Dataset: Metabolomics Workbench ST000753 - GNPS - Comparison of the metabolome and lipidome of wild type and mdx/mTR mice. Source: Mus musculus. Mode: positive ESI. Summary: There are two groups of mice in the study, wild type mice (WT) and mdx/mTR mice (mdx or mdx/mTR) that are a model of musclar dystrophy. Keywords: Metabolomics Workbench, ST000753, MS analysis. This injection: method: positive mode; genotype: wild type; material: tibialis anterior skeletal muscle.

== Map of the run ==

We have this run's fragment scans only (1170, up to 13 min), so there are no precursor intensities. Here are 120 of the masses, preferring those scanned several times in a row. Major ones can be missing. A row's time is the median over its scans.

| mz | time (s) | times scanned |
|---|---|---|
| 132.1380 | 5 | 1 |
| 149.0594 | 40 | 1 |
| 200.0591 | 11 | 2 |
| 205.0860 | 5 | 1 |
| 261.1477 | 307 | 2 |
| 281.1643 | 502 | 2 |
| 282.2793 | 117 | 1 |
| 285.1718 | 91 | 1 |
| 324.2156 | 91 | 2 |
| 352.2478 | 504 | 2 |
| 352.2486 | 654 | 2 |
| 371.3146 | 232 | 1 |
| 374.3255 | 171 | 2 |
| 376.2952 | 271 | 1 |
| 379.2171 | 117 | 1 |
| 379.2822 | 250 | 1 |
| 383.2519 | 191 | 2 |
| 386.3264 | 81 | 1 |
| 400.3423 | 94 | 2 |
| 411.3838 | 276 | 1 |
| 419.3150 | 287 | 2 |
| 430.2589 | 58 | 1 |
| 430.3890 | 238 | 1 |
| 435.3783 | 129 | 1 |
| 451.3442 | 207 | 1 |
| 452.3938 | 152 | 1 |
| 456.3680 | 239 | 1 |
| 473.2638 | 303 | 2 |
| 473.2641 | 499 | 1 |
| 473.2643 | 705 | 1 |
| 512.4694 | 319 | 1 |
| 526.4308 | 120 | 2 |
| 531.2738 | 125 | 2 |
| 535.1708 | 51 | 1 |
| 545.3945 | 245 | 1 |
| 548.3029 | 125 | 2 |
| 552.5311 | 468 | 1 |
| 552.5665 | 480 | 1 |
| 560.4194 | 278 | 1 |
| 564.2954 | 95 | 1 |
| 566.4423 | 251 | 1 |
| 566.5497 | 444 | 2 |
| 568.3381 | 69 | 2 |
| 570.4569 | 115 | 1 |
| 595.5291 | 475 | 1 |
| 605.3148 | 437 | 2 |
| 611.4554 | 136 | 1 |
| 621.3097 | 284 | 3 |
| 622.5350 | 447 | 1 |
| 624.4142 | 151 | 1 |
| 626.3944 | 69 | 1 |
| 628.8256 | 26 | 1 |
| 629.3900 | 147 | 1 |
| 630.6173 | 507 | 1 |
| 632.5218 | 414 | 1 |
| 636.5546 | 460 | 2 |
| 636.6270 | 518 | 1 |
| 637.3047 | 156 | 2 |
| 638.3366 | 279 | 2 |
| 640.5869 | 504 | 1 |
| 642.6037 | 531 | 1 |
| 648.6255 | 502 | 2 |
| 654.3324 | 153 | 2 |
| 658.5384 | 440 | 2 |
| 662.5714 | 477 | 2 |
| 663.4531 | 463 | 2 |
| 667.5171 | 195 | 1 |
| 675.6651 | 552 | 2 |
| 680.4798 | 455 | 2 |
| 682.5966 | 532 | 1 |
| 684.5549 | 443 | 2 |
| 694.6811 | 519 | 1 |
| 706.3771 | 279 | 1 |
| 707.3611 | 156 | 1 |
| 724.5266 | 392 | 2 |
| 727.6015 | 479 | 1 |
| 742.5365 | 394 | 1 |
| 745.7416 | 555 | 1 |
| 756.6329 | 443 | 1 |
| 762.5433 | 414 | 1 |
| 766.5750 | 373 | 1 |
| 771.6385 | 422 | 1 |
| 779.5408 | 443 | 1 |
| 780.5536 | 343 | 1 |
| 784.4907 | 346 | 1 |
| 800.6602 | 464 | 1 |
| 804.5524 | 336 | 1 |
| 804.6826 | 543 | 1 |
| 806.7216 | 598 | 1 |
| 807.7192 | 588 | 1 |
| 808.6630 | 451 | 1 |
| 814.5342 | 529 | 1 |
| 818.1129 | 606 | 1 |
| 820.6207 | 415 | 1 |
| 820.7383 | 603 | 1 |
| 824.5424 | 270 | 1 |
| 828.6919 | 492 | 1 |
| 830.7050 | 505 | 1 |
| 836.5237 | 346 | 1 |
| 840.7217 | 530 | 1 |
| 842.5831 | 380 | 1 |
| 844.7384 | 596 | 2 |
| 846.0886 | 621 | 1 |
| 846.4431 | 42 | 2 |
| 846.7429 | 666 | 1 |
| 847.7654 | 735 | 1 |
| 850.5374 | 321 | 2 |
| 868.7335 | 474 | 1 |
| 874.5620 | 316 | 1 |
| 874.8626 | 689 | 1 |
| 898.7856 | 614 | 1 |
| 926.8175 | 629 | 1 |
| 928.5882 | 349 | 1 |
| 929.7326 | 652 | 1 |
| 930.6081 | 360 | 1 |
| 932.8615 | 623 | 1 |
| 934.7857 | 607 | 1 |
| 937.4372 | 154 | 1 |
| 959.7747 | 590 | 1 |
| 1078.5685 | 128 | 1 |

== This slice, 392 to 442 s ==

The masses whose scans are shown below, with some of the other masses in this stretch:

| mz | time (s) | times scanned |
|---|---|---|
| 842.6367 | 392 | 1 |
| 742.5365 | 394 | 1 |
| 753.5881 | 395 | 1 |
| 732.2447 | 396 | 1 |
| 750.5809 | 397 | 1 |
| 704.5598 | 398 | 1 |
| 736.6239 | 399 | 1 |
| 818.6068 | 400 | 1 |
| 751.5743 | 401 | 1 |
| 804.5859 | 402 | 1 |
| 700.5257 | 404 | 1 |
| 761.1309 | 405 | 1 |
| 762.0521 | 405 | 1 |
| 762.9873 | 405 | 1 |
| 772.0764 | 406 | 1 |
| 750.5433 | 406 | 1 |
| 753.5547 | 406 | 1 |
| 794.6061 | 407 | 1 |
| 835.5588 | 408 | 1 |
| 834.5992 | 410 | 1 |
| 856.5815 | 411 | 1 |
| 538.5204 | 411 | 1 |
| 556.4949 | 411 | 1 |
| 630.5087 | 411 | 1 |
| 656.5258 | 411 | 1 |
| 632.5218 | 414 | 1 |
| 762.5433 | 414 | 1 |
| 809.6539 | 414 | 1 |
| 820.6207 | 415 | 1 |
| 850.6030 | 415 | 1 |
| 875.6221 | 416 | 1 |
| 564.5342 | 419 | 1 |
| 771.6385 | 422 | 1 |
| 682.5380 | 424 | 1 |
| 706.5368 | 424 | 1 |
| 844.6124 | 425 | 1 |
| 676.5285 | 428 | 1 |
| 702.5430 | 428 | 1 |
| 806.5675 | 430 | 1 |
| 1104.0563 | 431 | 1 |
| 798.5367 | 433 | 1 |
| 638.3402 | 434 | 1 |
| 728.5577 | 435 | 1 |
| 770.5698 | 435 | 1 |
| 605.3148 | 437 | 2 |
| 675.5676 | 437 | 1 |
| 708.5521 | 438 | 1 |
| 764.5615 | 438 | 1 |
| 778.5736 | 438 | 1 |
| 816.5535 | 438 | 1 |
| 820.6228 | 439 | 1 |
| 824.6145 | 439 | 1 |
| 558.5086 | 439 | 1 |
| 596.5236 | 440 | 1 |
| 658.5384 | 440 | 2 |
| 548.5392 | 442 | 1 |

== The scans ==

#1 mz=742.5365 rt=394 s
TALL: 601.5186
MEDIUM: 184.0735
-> Best ion formula, uncertain: C41H77NO8P+. (p = 0.83). Likely class: Glycerophospholipids.
Fragment ions:
m/z 184.0735 C5H15NO4P+
m/z 601.5186 C39H69O4+

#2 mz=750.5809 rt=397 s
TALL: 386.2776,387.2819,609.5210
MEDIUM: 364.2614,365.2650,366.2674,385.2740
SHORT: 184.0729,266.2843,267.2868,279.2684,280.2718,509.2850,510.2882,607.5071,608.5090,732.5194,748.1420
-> Best ion formula, uncertain: C44H81NO6P+. Another ion of the same compound would help confirm this. (p = 0.56).
Fragment ions:
m/z 184.0729 C5H15NO4P+
m/z 385.2740 C25H37O3+

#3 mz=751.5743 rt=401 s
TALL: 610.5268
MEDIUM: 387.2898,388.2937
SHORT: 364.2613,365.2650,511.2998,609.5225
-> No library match. Candidate ion formulas, none certain: C43H80N2O6P+, score 0.17.

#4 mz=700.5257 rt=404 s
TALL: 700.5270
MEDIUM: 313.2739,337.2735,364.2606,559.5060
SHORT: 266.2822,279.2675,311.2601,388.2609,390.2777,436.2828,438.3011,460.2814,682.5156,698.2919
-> Tentatively the lipid PE O-34:3 (C39H74NO7P, [M+H]+). (p = 0.56).
Fragment ions:
m/z 313.2739 C19H37O3+
m/z 337.2735 C21H37O3+
m/z 364.2606 C18H39NO4P+
m/z 388.2609 C20H39NO4P+
m/z 390.2777 C20H41NO4P+
m/z 460.2814 C23H43NO6P+
m/z 559.5060 C37H67O3+
m/z 682.5156 C39H73NO6P+
m/z 700.5270 precursor

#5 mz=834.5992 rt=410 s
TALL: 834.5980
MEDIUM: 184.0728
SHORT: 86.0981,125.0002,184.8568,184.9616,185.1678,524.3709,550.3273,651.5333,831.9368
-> Level 3: PC 40:6 | C48H84NO8P | [M+H]+.
Fragment ions:
m/z 125.0002 C2H6O4P+
m/z 184.0728 C5H15NO4P+
m/z 834.5980 precursor

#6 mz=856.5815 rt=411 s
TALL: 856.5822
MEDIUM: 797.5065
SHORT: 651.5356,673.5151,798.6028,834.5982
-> Elutes with scan 5, and the two masses fit one molecule, C48H84NO8P, as [M+H]+ there and [M+Na]+ here. The ion is then C48H84NNaO8P+.
Fragment ions:
m/z 651.5356 C43H71O4+
m/z 797.5065 C45H75NaO8P+
m/z 856.5822 precursor

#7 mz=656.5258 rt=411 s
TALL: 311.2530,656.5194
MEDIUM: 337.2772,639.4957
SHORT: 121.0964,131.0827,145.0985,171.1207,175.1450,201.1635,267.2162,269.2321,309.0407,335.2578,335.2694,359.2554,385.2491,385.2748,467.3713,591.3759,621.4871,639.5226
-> Composition C41H70NO5+; not identified further. (p = 1.00). Likely class: Glycerolipids.
Fragment ions:
m/z 201.1635 C15H21+
m/z 335.2578 C21H35O3+
m/z 337.2772 C24H35N+•
m/z 359.2554 C23H35O3+
m/z 385.2748 C25H37O3+
m/z 467.3713 C28H51O5+
m/z 621.4871 C41H65O4+
m/z 639.4957 C41H67O5+
m/z 639.5226 C41H69NO4+•
m/z 656.5194 precursor

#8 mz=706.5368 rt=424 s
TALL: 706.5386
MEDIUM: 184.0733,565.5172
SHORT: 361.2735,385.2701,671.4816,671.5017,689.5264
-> Composition C38H77NO8P+; not identified further. (p = 0.98).
Fragment ions:
m/z 184.0733 C5H15NO4P+
m/z 361.2735 C23H37O3+
m/z 385.2701 C18H42O6P+
m/z 565.5172 C36H69O4+
m/z 706.5386 precursor

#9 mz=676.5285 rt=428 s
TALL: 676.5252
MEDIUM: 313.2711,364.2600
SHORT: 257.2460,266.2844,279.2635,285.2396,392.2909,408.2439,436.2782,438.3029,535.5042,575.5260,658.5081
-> Composition C37H75NO7P+; not identified further. This scan alone may not settle the call.

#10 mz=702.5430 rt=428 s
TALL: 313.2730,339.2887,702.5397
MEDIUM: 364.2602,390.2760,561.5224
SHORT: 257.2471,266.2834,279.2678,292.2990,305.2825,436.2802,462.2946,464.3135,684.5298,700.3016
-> Likely formula C39H76NO7P ([M+H]+, ion C39H77NO7P+). (p = 0.99).
Fragment ions:
m/z 279.2678 C19H35O+
m/z 313.2730 C19H37O3+
m/z 339.2887 C21H39O3+
m/z 364.2602 C18H39NO4P+
m/z 390.2760 C20H41NO4P+
m/z 436.2802 C21H43NO6P+
m/z 462.2946 C23H45NO6P+
m/z 561.5224 C37H69O3+
m/z 684.5298 C39H75NO6P+
m/z 702.5397 precursor

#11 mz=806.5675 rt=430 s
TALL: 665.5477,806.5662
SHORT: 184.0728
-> Composition C46H81NO8P+; not identified further.

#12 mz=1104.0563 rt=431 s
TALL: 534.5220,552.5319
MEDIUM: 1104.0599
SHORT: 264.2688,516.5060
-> Best ion formula, uncertain: C70H139N2O6+. Some main peaks are unassigned, so the spectrum may be mixed.

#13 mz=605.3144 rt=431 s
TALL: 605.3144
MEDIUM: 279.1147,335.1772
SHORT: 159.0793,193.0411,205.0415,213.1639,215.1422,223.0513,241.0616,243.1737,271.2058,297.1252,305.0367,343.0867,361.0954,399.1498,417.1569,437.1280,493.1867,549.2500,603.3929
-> Tentative: Bis (2,4-di-tert-butylphenyl) pentaerythritol diphosphite (C33H50O6P2, [M+H]+), CC(C)(C)c1ccc(OP2OCC3(CO2)COP(Oc2ccc(C(C)(C)C)cc2C(C)(C)C)OC3)c(C(C)(C)C)c1, or a close isomer.
Fragment ions:
m/z 159.0793 C11H11O+
m/z 213.1639 C16H21+
m/z 215.1422 C15H19O+
m/z 223.0513 C11H12O3P+
m/z 243.1737 C17H23O+
m/z 271.2058 C19H27O+
m/z 335.1772 C19H28O3P+
m/z 605.3144 precursor

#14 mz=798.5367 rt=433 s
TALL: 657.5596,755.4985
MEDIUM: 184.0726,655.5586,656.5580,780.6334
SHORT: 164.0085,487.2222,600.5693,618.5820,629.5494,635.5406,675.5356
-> Likely the lipid PE O-40:7 (C45H78NO7P, [M+Na]+). Another ion of the same compound would help confirm this. (p = 0.89).
Fragment ions:
m/z 487.2222 C25H37NaO6P+
m/z 618.5820 C40H76NO3+
m/z 755.4985 C43H73NaO7P+

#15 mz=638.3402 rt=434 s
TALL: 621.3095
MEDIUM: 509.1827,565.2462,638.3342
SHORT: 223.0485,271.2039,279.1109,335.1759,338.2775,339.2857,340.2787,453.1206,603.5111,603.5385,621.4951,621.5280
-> Best ion formula, uncertain: C33H54NO7P2+. (p = 0.59).
Possible structures for C33H50O7P2 [M+NH4]+ (probability):
CC(C)(C)c1ccc(OP2OCC3(CO2)COP(=O)(Oc2ccc(C(C)(C)C)cc2C(C)(C)C)OC3)c(C(C)(C)C)c1 0.39
other 0.61
Fragment ions:
m/z 509.1827 C25H35O7P2+
m/z 565.2462 C29H43O7P2+
m/z 621.3095 C33H51O7P2+
m/z 638.3342 precursor

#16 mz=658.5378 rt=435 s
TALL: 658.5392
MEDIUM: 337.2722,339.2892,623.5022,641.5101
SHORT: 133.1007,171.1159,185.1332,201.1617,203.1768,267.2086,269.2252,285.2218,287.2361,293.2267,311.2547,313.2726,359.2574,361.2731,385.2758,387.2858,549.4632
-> Fragments are those of a diacylglycerol. Mass fits DG 38:6, C41H68O5, as [M+NH4]+.
Fragment ions:
m/z 269.2252 C20H29+
m/z 285.2218 C20H29O+
m/z 287.2361 C20H31O+
m/z 313.2726 C19H37O3+
m/z 337.2722 C21H37O3+
m/z 339.2892 C21H39O3+
m/z 359.2574 C23H35O3+
m/z 361.2731 C23H37O3+
m/z 623.5022 C41H67O4+
m/z 641.5101 C41H69O5+
m/z 658.5392 precursor

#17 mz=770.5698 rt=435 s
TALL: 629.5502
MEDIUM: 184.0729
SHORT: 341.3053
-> Composition C43H81NO8P+; not identified further. (p = 1.00).
Fragment ions:
m/z 184.0729 C5H15NO4P+
m/z 629.5502 C41H73O4+

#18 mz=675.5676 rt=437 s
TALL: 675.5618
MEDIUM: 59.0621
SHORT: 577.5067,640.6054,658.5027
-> Best ion formula, uncertain: C41H75N2O5+. Another ion of the same compound would help confirm this.

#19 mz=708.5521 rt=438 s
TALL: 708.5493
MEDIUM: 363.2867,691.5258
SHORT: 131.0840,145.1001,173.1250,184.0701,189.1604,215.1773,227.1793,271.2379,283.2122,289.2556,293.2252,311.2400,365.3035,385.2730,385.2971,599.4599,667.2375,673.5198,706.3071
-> The fragments point to diacylglycerol: DG 20:3_22:6, C45H70O5, [M+NH4]+.
Fragment ions:
m/z 293.2252 C22H29+
m/z 363.2867 C23H39O3+
m/z 365.3035 C23H41O3+
m/z 385.2730 C25H37O3+
m/z 673.5198 C45H69O4+
m/z 691.5258 C45H71O5+
m/z 708.5493 precursor

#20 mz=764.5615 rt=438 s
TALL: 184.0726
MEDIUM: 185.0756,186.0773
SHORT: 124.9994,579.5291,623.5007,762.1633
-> ether phosphatidylcholine; PC O-36:6; C44H78NO7P; [M+H]+.
Fragment ions:
m/z 124.9994 C2H6O4P+
m/z 184.0726 C5H15NO4P+

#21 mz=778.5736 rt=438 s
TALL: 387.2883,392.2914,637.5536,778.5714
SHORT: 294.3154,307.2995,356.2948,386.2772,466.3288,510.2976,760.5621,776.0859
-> Tentatively the lipid PE O-40:6 (C45H80NO7P, [M+H]+). (p = 0.55).
Fragment ions:
m/z 294.3154 C20H40N+
m/z 307.2995 C21H39O+
m/z 387.2883 C25H39O3+
m/z 392.2914 C20H43NO4P+
m/z 466.3288 C23H49NO6P+
m/z 510.2976 C27H45NO6P+
m/z 637.5536 C43H73O3+
m/z 760.5621 C45H79NO6P+
m/z 778.5714 precursor

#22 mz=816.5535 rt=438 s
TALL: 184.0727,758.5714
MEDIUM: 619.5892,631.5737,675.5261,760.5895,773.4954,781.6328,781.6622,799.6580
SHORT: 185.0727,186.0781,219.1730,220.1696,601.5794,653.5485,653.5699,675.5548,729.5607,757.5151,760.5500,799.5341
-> Best ion formula, uncertain: C47H79NO8P+.

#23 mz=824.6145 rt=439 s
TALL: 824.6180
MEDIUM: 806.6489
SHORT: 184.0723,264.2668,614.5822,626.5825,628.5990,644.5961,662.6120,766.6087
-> Best ion formula, uncertain: C47H87NO8P+. (p = 0.82).
Fragment ions:
m/z 184.0723 C5H15NO4P+
m/z 264.2668 C18H34N+
m/z 644.5961 C42H78NO3+
m/z 824.6180 precursor

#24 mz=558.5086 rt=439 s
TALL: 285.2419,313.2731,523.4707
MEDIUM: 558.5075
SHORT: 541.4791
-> diacylglycerol; DG 14:0_16:0; C33H64O5; [M+NH4]+.
Fragment ions:
m/z 285.2419 C17H33O3+
m/z 313.2731 C19H37O3+
m/z 523.4707 C33H63O4+
m/z 541.4791 C33H65O5+
m/z 558.5075 precursor

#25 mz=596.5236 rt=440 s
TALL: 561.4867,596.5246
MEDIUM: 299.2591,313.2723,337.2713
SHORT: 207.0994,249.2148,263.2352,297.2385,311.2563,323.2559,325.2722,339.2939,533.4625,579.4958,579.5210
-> [M+NH4]+ of DG 33:2, C36H66O5 (rule-based lipid annotation).
Fragment ions:
m/z 263.2352 C18H31O+
m/z 299.2591 C18H35O3+
m/z 313.2723 C19H37O3+
m/z 323.2559 C20H35O3+
m/z 325.2722 C20H37O3+
m/z 337.2713 C21H37O3+
m/z 561.4867 C36H65O4+
m/z 579.4958 C36H67O5+
m/z 596.5246 precursor

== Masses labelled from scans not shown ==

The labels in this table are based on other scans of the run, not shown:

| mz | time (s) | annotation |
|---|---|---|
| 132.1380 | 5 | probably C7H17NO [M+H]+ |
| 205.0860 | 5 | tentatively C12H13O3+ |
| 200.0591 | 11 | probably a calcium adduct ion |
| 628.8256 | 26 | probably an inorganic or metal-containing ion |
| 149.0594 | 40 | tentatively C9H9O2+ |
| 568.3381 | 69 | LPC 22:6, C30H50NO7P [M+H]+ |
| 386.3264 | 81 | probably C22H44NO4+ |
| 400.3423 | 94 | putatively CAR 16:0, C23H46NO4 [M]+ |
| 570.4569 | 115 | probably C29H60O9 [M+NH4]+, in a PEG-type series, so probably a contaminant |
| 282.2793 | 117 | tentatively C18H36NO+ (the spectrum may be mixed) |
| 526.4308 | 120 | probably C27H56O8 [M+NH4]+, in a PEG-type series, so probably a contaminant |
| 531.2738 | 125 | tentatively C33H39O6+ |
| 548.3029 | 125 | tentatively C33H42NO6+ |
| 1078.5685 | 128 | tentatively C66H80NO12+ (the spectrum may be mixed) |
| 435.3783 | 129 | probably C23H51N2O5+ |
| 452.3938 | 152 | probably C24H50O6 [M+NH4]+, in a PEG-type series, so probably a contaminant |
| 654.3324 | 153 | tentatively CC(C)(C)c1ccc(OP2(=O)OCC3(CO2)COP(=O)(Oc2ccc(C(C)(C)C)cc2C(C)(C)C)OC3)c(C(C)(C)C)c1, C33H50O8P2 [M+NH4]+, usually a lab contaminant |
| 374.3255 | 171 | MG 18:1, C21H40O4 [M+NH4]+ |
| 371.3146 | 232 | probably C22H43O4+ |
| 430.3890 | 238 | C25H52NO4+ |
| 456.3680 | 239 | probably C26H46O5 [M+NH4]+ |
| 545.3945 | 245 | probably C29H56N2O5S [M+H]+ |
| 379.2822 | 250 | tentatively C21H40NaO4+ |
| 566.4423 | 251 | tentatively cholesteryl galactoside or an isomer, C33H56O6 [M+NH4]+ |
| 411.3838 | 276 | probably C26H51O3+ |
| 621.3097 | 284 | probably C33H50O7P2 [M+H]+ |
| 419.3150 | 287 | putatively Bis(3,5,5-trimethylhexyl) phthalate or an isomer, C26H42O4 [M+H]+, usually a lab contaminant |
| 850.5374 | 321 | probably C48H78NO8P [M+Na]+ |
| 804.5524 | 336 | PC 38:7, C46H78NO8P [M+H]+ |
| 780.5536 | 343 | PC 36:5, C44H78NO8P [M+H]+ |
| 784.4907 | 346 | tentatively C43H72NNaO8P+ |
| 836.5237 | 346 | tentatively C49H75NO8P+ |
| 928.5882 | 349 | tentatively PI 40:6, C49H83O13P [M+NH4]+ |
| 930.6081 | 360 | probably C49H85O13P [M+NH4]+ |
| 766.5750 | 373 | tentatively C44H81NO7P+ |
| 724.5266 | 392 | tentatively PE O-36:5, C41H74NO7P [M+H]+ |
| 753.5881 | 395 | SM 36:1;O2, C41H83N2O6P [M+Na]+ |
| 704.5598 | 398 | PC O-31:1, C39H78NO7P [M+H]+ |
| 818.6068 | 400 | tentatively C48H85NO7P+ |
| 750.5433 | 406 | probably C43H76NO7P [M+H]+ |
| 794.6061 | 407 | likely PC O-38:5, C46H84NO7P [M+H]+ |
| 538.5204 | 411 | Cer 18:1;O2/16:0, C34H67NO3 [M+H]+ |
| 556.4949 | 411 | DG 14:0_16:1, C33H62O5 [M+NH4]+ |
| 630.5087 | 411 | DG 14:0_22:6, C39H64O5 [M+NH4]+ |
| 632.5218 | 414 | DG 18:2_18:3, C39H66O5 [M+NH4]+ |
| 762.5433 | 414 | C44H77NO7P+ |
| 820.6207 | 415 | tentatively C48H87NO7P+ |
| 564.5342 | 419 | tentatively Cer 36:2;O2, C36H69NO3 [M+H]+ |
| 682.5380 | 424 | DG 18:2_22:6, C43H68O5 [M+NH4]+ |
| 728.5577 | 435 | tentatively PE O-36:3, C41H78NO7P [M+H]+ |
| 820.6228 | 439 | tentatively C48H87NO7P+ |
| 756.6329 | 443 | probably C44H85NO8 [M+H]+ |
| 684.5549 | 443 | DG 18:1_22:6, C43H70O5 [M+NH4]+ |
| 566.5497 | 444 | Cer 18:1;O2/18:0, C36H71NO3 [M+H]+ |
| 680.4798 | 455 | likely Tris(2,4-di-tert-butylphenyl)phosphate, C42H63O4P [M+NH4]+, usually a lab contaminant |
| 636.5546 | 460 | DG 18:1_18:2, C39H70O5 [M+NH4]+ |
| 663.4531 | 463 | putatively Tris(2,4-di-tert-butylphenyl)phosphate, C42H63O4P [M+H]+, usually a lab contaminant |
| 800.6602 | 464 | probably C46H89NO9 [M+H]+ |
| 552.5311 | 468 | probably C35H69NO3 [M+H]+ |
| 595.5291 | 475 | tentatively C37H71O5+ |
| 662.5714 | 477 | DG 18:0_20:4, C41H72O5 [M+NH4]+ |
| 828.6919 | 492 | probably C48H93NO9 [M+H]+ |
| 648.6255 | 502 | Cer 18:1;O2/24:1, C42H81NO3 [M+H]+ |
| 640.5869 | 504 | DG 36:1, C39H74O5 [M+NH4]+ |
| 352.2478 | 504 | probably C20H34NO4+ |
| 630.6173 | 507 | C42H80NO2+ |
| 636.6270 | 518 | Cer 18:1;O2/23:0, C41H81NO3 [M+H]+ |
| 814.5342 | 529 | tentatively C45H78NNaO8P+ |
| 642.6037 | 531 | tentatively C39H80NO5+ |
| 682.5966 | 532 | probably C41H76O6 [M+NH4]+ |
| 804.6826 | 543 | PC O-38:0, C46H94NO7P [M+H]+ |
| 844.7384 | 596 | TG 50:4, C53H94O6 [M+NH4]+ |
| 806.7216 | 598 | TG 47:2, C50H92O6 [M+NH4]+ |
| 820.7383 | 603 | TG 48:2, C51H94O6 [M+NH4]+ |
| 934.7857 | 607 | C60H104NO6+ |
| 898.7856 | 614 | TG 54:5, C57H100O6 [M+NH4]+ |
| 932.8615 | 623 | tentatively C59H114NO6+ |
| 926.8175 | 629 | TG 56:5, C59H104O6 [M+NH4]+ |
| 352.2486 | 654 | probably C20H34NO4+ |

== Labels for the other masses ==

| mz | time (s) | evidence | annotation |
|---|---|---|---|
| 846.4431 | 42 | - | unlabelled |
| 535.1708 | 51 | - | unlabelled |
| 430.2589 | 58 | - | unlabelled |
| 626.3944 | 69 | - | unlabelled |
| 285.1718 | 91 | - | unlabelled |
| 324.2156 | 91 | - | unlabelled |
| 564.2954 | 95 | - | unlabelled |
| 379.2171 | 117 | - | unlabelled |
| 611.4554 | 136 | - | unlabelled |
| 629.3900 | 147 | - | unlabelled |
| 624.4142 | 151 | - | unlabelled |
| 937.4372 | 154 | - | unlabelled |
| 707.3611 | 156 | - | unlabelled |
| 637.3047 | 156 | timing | probably [M+H]+ of the molecule that gives 654.3324 (C33H50O8P2), usually a lab contaminant |
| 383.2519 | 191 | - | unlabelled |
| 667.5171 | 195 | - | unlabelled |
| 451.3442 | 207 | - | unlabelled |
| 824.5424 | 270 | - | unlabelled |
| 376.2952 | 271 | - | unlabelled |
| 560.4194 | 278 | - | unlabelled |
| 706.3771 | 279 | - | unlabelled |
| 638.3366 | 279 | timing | probably [M+NH4]+ of the molecule that gives 621.3097 (C33H50O7P2) |
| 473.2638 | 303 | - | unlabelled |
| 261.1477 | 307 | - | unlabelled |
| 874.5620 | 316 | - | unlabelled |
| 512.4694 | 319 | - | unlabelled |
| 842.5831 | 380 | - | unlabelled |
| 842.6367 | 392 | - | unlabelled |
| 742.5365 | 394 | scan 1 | tentatively C41H77NO8P+ |
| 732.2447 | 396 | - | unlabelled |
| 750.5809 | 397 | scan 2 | tentatively C44H81NO6P+ |
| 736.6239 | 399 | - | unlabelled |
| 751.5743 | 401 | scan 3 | unlabelled |
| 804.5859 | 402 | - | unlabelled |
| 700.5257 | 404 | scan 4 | tentatively PE O-34:3, C39H74NO7P [M+H]+ |
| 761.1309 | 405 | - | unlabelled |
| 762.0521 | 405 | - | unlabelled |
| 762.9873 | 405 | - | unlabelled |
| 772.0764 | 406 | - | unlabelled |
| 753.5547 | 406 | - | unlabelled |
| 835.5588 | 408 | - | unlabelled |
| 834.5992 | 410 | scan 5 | PC 40:6, C48H84NO8P [M+H]+ |
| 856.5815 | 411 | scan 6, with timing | probably [M+Na]+ of the molecule that gives 834.5992 (PC 40:6) |
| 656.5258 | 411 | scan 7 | C41H70NO5+ |
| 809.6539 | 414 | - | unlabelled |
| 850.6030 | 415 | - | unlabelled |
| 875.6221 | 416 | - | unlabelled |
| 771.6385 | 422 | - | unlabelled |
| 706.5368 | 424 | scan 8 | C38H77NO8P+ |
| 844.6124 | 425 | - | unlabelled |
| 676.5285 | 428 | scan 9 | probably C37H75NO7P+ |
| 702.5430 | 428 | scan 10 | probably C39H76NO7P [M+H]+ |
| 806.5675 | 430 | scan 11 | probably C46H81NO8P+ |
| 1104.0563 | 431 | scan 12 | tentatively C70H139N2O6+ (the spectrum may be mixed) |
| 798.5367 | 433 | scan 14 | likely PE O-40:7, C45H78NO7P [M+Na]+ |
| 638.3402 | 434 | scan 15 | tentatively C33H54NO7P2+ |
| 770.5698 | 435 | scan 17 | C43H81NO8P+ |
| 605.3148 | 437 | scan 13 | tentatively Bis (2,4-di-tert-butylphenyl) pentaerythritol diphosphite or an isomer, C33H50O6P2 [M+H]+, usually a lab contaminant |
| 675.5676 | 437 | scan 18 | tentatively C41H75N2O5+ |
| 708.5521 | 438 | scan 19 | DG 20:3_22:6, C45H70O5 [M+NH4]+ |
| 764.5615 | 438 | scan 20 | PC O-36:6, C44H78NO7P [M+H]+ |
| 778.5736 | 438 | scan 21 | tentatively PE O-40:6, C45H80NO7P [M+H]+ |
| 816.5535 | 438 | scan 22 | tentatively C47H79NO8P+ |
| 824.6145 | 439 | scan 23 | tentatively C47H87NO8P+ |
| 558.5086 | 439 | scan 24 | DG 14:0_16:0, C33H64O5 [M+NH4]+ |
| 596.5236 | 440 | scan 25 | DG 33:2, C36H66O5 [M+NH4]+ |
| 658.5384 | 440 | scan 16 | DG 38:6, C41H68O5 [M+NH4]+ |
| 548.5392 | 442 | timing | probably [M+H-H2O]+ of the molecule that gives 566.5497 (Cer 18:1;O2/18:0) |
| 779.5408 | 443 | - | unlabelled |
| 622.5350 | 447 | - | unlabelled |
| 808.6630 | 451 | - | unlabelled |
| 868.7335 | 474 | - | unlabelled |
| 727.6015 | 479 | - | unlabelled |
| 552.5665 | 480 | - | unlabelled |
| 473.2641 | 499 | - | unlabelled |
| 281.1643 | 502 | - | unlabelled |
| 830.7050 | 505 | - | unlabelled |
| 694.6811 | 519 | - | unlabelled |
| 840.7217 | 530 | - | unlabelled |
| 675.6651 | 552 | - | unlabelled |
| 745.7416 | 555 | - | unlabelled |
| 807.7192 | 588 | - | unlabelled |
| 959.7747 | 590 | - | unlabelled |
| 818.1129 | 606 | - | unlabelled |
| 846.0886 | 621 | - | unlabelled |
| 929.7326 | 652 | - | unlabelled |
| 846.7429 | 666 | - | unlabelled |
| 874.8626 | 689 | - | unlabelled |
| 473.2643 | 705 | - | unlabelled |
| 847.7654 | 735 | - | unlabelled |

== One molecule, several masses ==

- At 153 s, 2 masses probably come from one molecule, tentatively CC(C)(C)c1ccc(OP2(=O)OCC3(CO2)COP(=O)(Oc2ccc(C(C)(C)C)cc2C(C)(C)C)OC3)c(C(C)(C)C)c1 (C33H50O8P2), usually a lab contaminant: 654.3324 [M+NH4]+ and 637.3047 [M+H]+.
- At 284 s, 2 masses probably come from one molecule, C33H50O7P2: 621.3097 [M+H]+ and 638.3366 [M+NH4]+.
- At 410 s, 2 masses probably come from one molecule, PC 40:6 (C48H84NO8P): 834.5992 [M+H]+ and 856.5815 [M+Na]+.
- At 444 s, 2 masses probably come from one molecule, Cer 18:1;O2/18:0 (C36H71NO3): 566.5497 [M+H]+ and 548.5392 [M+H-H2O]+.